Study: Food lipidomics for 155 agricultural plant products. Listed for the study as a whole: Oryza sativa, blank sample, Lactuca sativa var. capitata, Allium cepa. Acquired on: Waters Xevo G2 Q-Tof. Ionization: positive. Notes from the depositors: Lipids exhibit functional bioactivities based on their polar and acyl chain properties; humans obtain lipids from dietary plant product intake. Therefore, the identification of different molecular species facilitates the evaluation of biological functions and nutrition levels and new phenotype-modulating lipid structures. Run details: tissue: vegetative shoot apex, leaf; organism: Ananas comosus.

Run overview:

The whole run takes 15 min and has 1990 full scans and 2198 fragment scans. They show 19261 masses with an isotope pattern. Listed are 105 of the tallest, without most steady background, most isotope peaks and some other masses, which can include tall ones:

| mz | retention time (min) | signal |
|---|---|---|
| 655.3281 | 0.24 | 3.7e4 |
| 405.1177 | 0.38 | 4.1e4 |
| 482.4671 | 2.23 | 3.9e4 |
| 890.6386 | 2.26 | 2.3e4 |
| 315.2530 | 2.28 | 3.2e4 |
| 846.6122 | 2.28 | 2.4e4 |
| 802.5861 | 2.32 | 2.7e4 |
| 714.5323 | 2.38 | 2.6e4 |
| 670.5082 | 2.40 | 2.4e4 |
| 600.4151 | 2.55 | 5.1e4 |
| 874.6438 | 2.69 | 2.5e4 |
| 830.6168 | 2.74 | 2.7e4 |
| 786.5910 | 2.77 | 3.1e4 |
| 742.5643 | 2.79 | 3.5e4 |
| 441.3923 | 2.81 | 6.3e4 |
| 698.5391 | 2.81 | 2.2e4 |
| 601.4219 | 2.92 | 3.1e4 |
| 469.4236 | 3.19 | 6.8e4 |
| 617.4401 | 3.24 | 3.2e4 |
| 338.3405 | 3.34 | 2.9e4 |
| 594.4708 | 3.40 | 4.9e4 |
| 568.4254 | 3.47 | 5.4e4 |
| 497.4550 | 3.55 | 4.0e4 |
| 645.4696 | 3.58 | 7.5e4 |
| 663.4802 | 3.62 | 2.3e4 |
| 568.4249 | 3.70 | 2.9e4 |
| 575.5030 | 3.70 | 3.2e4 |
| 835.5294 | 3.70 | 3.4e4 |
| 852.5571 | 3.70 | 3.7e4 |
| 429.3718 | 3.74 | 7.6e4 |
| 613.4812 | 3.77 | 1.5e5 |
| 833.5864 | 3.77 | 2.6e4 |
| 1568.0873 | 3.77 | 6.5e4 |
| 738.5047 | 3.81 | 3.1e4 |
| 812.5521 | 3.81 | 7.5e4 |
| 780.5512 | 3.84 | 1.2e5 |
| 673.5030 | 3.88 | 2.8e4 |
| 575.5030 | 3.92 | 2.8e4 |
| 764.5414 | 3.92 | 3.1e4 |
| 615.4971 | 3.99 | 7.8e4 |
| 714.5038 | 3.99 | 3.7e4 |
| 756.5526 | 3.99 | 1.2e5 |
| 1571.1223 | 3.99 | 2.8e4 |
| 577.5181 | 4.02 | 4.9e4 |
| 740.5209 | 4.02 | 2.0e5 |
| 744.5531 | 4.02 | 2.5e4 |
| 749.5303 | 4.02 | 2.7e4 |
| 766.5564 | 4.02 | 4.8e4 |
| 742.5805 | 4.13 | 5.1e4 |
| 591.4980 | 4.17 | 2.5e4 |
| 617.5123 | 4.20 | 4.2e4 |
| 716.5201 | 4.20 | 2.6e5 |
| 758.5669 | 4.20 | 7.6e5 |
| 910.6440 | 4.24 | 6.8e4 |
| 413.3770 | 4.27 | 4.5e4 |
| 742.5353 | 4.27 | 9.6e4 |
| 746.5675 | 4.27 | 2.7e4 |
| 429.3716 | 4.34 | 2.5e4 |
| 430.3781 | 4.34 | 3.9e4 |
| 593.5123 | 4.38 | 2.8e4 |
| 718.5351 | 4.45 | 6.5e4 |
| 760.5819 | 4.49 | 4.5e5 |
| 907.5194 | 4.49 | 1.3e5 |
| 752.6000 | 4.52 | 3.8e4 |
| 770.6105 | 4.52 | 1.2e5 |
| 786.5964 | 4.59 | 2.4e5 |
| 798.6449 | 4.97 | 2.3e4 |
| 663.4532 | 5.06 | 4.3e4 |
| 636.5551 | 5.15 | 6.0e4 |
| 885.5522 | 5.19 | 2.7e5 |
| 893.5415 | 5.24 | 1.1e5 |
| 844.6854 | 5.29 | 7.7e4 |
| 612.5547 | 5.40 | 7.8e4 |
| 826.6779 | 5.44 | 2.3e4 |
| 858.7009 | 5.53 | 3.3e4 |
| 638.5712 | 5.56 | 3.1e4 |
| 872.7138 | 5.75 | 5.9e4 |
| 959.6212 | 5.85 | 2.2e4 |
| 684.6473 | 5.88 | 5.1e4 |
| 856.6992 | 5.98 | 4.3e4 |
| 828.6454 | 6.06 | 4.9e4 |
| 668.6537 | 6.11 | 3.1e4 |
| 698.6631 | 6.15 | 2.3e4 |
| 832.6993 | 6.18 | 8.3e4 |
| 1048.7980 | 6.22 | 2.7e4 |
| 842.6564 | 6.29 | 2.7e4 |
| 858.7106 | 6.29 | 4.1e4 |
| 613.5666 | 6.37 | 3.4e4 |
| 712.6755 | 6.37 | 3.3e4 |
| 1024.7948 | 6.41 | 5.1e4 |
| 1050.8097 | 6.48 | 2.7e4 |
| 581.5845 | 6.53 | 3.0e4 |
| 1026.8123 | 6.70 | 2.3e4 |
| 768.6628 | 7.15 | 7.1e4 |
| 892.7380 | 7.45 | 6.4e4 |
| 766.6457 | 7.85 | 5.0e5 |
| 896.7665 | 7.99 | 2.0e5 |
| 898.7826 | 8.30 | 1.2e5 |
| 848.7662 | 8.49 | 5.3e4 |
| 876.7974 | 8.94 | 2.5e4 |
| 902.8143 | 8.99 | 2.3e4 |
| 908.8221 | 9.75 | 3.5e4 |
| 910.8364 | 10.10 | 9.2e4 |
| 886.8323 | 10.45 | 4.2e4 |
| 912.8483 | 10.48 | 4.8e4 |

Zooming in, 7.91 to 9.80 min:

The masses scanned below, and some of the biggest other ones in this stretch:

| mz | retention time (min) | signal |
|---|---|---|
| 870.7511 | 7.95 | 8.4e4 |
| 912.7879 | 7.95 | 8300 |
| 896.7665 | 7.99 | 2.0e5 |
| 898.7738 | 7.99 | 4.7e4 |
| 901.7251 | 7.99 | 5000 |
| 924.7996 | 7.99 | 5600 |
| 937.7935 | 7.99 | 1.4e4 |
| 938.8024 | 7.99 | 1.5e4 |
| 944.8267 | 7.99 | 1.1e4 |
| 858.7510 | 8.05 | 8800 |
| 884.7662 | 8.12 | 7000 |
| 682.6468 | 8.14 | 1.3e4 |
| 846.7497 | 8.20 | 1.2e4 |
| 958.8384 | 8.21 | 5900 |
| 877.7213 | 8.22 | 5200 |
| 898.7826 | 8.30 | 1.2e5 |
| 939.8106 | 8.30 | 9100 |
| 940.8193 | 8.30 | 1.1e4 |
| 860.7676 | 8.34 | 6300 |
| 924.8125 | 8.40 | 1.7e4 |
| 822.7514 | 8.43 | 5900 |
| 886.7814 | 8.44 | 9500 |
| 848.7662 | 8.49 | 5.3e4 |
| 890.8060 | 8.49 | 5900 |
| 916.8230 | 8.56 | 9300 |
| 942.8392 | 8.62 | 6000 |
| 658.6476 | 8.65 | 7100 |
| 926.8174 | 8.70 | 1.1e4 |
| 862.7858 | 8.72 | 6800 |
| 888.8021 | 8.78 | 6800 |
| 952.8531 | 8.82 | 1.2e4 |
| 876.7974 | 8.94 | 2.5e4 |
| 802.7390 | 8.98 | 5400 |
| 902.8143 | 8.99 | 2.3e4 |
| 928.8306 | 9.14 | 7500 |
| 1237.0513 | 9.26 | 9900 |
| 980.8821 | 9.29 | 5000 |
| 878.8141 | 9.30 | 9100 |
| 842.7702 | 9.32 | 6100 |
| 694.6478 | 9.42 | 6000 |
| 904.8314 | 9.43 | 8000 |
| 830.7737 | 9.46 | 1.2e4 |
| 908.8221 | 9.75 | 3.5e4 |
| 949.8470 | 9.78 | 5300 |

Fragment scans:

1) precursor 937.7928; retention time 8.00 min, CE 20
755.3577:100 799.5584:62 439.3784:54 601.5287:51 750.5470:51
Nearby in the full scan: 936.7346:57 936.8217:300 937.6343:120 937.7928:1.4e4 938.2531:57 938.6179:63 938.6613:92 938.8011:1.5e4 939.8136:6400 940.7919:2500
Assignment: The ion is C59H105N2O6+. Another ion of the same compound would help confirm this.

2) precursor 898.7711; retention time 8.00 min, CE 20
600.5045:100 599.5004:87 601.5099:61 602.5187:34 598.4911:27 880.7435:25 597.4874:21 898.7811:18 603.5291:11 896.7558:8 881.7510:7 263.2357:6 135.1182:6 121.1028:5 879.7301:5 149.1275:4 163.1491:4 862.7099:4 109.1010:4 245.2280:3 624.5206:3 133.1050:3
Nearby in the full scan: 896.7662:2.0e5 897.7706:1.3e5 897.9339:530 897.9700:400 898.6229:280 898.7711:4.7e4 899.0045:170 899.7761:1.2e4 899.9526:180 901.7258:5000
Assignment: The ion is C57H102NO6+. Estimated probability 0.97. Likely class: Glycerolipids. The selected precursor is its M+2 isotope peak.

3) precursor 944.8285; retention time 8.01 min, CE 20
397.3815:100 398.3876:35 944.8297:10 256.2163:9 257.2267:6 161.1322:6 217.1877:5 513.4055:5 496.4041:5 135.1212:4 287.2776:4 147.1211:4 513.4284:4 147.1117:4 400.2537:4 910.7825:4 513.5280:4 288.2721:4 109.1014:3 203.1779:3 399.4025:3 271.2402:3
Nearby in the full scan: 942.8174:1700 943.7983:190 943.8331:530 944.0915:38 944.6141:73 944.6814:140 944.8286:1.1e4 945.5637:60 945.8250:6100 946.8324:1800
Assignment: [M+NH4]+ of C59H106O7; probably CCCCCCCCCCCCCCCCCCCCCCCC(=O)OCC1OC(OC2CCC3(C)C(=CCC4C3CCC3(C)C(C(C)CCC(CC)C(C)C)CCC43)C2)C(O)C(O)C1O or a near isomer. Estimated probability 0.82. Likely class: Steroids and steroid derivatives.
Assigned peaks: 161.1322 = C12H17+; 257.2267 = C19H29+; 397.3815 = C29H49+; 513.4055 = C37H53O+; 513.4284 = C34H57O3+; 944.8297 = C59H110NO7+ (precursor)
Structure candidates for C59H106O7 [M+NH4]+, most likely first: CCCCCCCCCCCCCCCCCCCCCCCC(=O)OCC1OC(OC2CCC3(C)C(=CCC4C3CCC3(C)C(C(C)CCC(CC)C(C)C)CCC43)C2)C(O)C(O)C1O (35%); CCCCCCCCCCCCCCCCCCCCCCCC(=O)OC1C(CO)OC(OC2CCC3(C)C(=CCC4C3CCC3(C)C(C(C)CCC(CC)C(C)C)CCC43)C2)C(O)C1O (in silico) (4%); something else (61%)

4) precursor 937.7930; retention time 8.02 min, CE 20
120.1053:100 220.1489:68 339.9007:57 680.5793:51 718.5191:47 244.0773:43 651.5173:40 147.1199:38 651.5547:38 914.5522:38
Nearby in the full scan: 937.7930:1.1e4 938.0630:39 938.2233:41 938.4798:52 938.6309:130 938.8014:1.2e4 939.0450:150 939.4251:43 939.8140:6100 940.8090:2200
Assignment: The ion is C59H105N2O6+. Another ion of the same compound would help confirm this. Much of the strong signal is not assigned to this ion.

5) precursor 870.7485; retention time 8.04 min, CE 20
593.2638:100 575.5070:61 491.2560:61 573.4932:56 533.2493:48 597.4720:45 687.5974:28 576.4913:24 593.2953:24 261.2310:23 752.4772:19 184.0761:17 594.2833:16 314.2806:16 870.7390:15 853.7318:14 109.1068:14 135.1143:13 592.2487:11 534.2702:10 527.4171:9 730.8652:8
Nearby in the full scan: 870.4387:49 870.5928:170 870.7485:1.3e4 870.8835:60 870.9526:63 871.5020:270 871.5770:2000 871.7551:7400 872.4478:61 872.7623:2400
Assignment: Tentative composition C55H100NO6+. Much of the strong signal is not assigned to this ion.

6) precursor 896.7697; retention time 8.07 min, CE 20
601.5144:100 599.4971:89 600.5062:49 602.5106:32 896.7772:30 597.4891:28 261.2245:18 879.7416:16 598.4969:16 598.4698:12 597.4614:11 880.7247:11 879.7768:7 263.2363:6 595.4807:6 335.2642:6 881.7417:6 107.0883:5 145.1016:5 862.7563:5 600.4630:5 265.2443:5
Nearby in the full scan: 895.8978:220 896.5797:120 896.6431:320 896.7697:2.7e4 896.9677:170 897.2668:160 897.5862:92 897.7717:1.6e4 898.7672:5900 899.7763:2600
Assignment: The ion is C57H102NO6+. A better scan would help confirm this.

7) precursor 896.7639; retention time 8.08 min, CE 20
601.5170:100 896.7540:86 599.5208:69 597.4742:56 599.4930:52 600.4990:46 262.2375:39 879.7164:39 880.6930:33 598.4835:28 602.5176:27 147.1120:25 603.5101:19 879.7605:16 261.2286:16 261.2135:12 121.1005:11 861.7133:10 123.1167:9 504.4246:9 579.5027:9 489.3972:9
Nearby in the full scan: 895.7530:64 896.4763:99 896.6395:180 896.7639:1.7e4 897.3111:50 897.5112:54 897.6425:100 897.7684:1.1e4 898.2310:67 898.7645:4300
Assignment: Small ions: 147.1120 C6H15N2O2+, 123.1167 C9H15+. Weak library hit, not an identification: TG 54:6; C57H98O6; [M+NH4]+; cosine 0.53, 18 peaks.

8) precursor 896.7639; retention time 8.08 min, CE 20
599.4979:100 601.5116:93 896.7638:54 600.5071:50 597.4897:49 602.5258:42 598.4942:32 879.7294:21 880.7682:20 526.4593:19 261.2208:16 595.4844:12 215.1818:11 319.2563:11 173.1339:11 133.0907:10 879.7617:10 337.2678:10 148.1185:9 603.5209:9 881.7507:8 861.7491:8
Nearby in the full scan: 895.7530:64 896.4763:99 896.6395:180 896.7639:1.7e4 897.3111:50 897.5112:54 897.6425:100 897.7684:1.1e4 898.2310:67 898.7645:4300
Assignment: The ion is C57H102NO6+.

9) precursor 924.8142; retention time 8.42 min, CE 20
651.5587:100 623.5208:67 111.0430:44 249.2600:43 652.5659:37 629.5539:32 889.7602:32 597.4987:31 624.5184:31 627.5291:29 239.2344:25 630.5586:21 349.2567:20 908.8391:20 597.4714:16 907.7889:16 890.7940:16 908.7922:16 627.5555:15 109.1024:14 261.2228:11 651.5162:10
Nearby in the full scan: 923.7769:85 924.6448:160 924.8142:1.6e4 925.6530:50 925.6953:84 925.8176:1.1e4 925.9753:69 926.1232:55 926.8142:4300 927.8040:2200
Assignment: Losses from the precursor: NH3 to 907.7889.

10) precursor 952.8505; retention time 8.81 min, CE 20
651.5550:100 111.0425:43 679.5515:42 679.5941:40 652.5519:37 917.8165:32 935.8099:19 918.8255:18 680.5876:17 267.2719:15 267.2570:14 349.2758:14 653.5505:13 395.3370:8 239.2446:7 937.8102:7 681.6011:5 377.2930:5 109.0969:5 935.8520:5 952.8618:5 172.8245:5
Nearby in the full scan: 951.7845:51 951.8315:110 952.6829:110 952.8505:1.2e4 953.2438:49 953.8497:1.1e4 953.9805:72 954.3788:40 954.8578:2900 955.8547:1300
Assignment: Tentative composition C58H114NO8+. Estimated probability 0.52.
Assigned peaks: 651.5550 = C40H75O6+; 652.5519 = C39H74NO6+; 917.8165 = C58H109O7+ (H2O + NH3 lost); 918.8255 = C58H110O7+•; 952.8618 = C58H114NO8+ (precursor)

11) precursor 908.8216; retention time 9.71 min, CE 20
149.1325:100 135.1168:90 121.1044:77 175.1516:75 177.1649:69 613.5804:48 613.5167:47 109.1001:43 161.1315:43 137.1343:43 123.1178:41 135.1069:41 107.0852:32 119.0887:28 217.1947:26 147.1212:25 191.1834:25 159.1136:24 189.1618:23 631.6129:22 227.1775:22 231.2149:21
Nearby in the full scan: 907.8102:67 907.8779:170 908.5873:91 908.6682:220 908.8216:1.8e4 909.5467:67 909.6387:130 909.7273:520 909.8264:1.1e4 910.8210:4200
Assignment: Small ions: 149.1325 C11H17+, 135.1168 C10H15+, 123.1178 C9H15+, 107.0852 C8H11+.

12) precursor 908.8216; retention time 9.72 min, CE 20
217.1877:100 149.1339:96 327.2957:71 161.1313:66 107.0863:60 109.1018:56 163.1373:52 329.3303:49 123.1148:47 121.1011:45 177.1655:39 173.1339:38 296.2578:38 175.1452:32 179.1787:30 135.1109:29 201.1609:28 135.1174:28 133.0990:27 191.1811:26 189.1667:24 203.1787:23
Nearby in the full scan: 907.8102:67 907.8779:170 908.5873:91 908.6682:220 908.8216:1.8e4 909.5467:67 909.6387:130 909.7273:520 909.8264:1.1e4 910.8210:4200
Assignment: Small ions: 135.1174 C10H15+, 121.1011 C9H13+, 109.1018 C8H13+, 107.0863 C8H11+.

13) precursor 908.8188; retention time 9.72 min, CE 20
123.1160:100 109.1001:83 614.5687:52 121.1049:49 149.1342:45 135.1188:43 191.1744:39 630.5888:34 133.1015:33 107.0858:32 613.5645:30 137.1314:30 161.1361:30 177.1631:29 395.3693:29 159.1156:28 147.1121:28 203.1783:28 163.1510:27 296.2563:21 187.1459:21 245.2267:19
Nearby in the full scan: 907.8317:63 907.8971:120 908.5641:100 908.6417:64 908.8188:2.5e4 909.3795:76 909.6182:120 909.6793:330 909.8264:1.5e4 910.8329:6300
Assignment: Tentative composition C63H106NO2+.

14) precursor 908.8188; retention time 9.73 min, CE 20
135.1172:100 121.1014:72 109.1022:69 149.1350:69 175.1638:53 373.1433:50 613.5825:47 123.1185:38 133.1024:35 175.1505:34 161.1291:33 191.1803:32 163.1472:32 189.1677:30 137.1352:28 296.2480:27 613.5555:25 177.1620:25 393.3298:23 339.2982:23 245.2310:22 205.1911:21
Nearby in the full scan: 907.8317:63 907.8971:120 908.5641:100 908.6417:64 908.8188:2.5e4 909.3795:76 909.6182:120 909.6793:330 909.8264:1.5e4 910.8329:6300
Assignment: Small ions: 135.1172 C10H15+, 121.1014 C9H13+, 109.1022 C8H13+.

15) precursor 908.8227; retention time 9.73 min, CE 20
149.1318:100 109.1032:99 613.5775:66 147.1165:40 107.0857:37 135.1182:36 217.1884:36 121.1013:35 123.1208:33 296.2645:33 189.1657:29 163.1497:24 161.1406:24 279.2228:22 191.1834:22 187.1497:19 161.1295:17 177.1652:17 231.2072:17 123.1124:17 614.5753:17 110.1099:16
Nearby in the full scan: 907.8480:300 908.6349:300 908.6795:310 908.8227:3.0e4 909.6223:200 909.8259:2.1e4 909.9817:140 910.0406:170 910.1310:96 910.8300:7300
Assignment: Small ions: 161.1406 C6H17N4O+, 147.1165 C11H15+, 121.1013 C9H13+, 107.0857 C8H11+.

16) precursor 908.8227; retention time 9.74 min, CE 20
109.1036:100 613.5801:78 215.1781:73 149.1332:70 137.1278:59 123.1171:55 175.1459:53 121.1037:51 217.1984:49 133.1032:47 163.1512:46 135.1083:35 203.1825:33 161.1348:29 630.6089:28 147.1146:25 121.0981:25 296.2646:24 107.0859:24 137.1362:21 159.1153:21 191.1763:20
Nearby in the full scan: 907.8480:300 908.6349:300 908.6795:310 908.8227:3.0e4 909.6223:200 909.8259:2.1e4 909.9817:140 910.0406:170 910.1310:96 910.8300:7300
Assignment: Small ions: 149.1332 C11H17+, 123.1171 C9H15+, 107.0859 C8H11+.

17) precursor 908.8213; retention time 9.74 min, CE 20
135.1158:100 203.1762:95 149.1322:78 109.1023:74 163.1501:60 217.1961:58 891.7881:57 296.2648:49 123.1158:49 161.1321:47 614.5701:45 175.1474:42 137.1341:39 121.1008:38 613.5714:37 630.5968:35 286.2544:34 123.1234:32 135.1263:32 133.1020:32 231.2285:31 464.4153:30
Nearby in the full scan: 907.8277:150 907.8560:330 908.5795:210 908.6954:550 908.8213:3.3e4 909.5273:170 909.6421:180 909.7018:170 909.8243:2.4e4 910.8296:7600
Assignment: Tentative composition C63H106NO2+. Estimated probability 0.57.
Assigned peaks: 109.1023 = C8H13+; 121.1008 = C9H13+; 123.1158 = C9H15+; 133.1020 = C10H13+; 135.1158 = C10H15+; 149.1322 = C11H17+; 161.1321 = C12H17+; 175.1474 = C13H19+; 217.1961 = C16H25+; 286.2544 = C20H32N+; 613.5714 = C45H73+; 614.5701 = C44H72N+; 630.5968 = C45H76N+

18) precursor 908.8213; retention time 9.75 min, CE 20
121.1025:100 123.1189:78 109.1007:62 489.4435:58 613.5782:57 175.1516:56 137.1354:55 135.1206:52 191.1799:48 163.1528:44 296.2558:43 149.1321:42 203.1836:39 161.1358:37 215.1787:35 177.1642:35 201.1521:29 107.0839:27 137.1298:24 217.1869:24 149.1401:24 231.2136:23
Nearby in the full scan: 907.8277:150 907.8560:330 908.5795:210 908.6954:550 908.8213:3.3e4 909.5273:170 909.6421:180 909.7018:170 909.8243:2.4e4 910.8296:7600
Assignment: Tentative composition C63H106NO2+. Much of the strong signal is not assigned to this ion.

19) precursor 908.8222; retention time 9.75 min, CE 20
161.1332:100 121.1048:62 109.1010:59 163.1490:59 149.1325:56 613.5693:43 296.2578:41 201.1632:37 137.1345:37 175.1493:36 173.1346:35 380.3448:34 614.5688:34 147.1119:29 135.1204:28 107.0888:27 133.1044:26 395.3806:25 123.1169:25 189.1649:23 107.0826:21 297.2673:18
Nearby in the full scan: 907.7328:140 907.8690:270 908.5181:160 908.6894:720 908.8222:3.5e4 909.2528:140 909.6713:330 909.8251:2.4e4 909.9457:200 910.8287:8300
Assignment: Small ions: 163.1490 C12H19+, 161.1332 C12H17+, 149.1325 C11H17+, 147.1119 C6H15N2O2+, 123.1169 C9H15+, 109.1010 C8H13+.

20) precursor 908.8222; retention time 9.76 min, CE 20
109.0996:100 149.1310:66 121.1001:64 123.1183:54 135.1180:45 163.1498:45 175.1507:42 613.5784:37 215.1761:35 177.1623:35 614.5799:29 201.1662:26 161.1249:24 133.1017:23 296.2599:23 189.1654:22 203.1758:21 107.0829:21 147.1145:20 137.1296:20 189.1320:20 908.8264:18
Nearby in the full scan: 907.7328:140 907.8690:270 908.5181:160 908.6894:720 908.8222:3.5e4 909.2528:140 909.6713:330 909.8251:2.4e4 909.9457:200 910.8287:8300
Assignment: Small ions: 135.1180 C10H15+, 133.1017 C10H13+.

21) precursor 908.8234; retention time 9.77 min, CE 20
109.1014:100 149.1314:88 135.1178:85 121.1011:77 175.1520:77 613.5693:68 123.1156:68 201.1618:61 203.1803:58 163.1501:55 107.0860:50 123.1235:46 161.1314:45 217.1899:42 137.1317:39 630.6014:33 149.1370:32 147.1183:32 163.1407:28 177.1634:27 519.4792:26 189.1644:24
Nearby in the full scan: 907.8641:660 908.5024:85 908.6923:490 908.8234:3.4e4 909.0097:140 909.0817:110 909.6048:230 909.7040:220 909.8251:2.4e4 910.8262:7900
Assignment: Small ions: 135.1178 C10H15+, 121.1011 C9H13+, 109.1014 C8H13+, 107.0860 C8H11+.

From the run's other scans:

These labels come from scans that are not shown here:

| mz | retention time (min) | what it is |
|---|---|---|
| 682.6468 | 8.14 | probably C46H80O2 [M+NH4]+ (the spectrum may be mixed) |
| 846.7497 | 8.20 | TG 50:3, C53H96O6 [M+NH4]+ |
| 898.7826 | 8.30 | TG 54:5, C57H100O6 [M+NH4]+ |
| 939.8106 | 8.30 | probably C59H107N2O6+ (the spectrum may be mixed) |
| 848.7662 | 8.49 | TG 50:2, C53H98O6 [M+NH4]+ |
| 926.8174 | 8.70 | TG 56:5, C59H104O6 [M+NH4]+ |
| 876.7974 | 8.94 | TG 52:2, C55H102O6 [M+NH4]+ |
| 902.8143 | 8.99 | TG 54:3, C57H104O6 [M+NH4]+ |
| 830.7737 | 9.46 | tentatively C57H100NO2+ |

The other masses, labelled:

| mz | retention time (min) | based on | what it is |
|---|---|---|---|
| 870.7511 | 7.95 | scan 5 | tentatively C55H100NO6+ (the spectrum may be mixed) |
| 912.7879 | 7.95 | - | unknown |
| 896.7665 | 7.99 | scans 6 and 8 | probably C57H102NO6+ |
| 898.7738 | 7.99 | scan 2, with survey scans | probably an isotope peak of 896.7665 |
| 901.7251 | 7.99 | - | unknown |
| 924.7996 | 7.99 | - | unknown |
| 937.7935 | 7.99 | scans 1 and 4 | probably C59H105N2O6+ |
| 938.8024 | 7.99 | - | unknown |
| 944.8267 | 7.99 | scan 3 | likely CCCCCCCCCCCCCCCCCCCCCCCC(=O)OCC1OC(OC2CCC3(C)C(=CCC4C3CCC3(C)C(C(C)CCC(CC)C(C)C)CCC43)C2)C(O)C(O)C1O or an isomer, C59H106O7 [M+NH4]+ |
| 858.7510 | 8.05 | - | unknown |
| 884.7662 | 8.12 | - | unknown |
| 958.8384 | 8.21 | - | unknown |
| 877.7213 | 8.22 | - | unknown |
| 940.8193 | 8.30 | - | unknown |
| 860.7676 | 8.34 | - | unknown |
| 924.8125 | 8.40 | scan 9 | unknown |
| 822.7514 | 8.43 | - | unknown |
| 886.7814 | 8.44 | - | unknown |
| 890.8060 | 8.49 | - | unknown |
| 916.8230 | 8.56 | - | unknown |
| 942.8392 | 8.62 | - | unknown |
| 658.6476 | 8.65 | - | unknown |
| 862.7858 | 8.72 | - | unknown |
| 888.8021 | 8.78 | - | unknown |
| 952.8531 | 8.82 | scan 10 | tentatively C58H114NO8+ |
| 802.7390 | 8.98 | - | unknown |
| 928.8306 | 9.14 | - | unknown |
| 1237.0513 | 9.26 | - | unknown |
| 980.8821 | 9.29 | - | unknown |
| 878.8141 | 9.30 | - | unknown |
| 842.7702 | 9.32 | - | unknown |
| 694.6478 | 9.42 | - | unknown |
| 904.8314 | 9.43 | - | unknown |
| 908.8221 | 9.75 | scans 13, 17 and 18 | tentatively C63H106NO2+ |
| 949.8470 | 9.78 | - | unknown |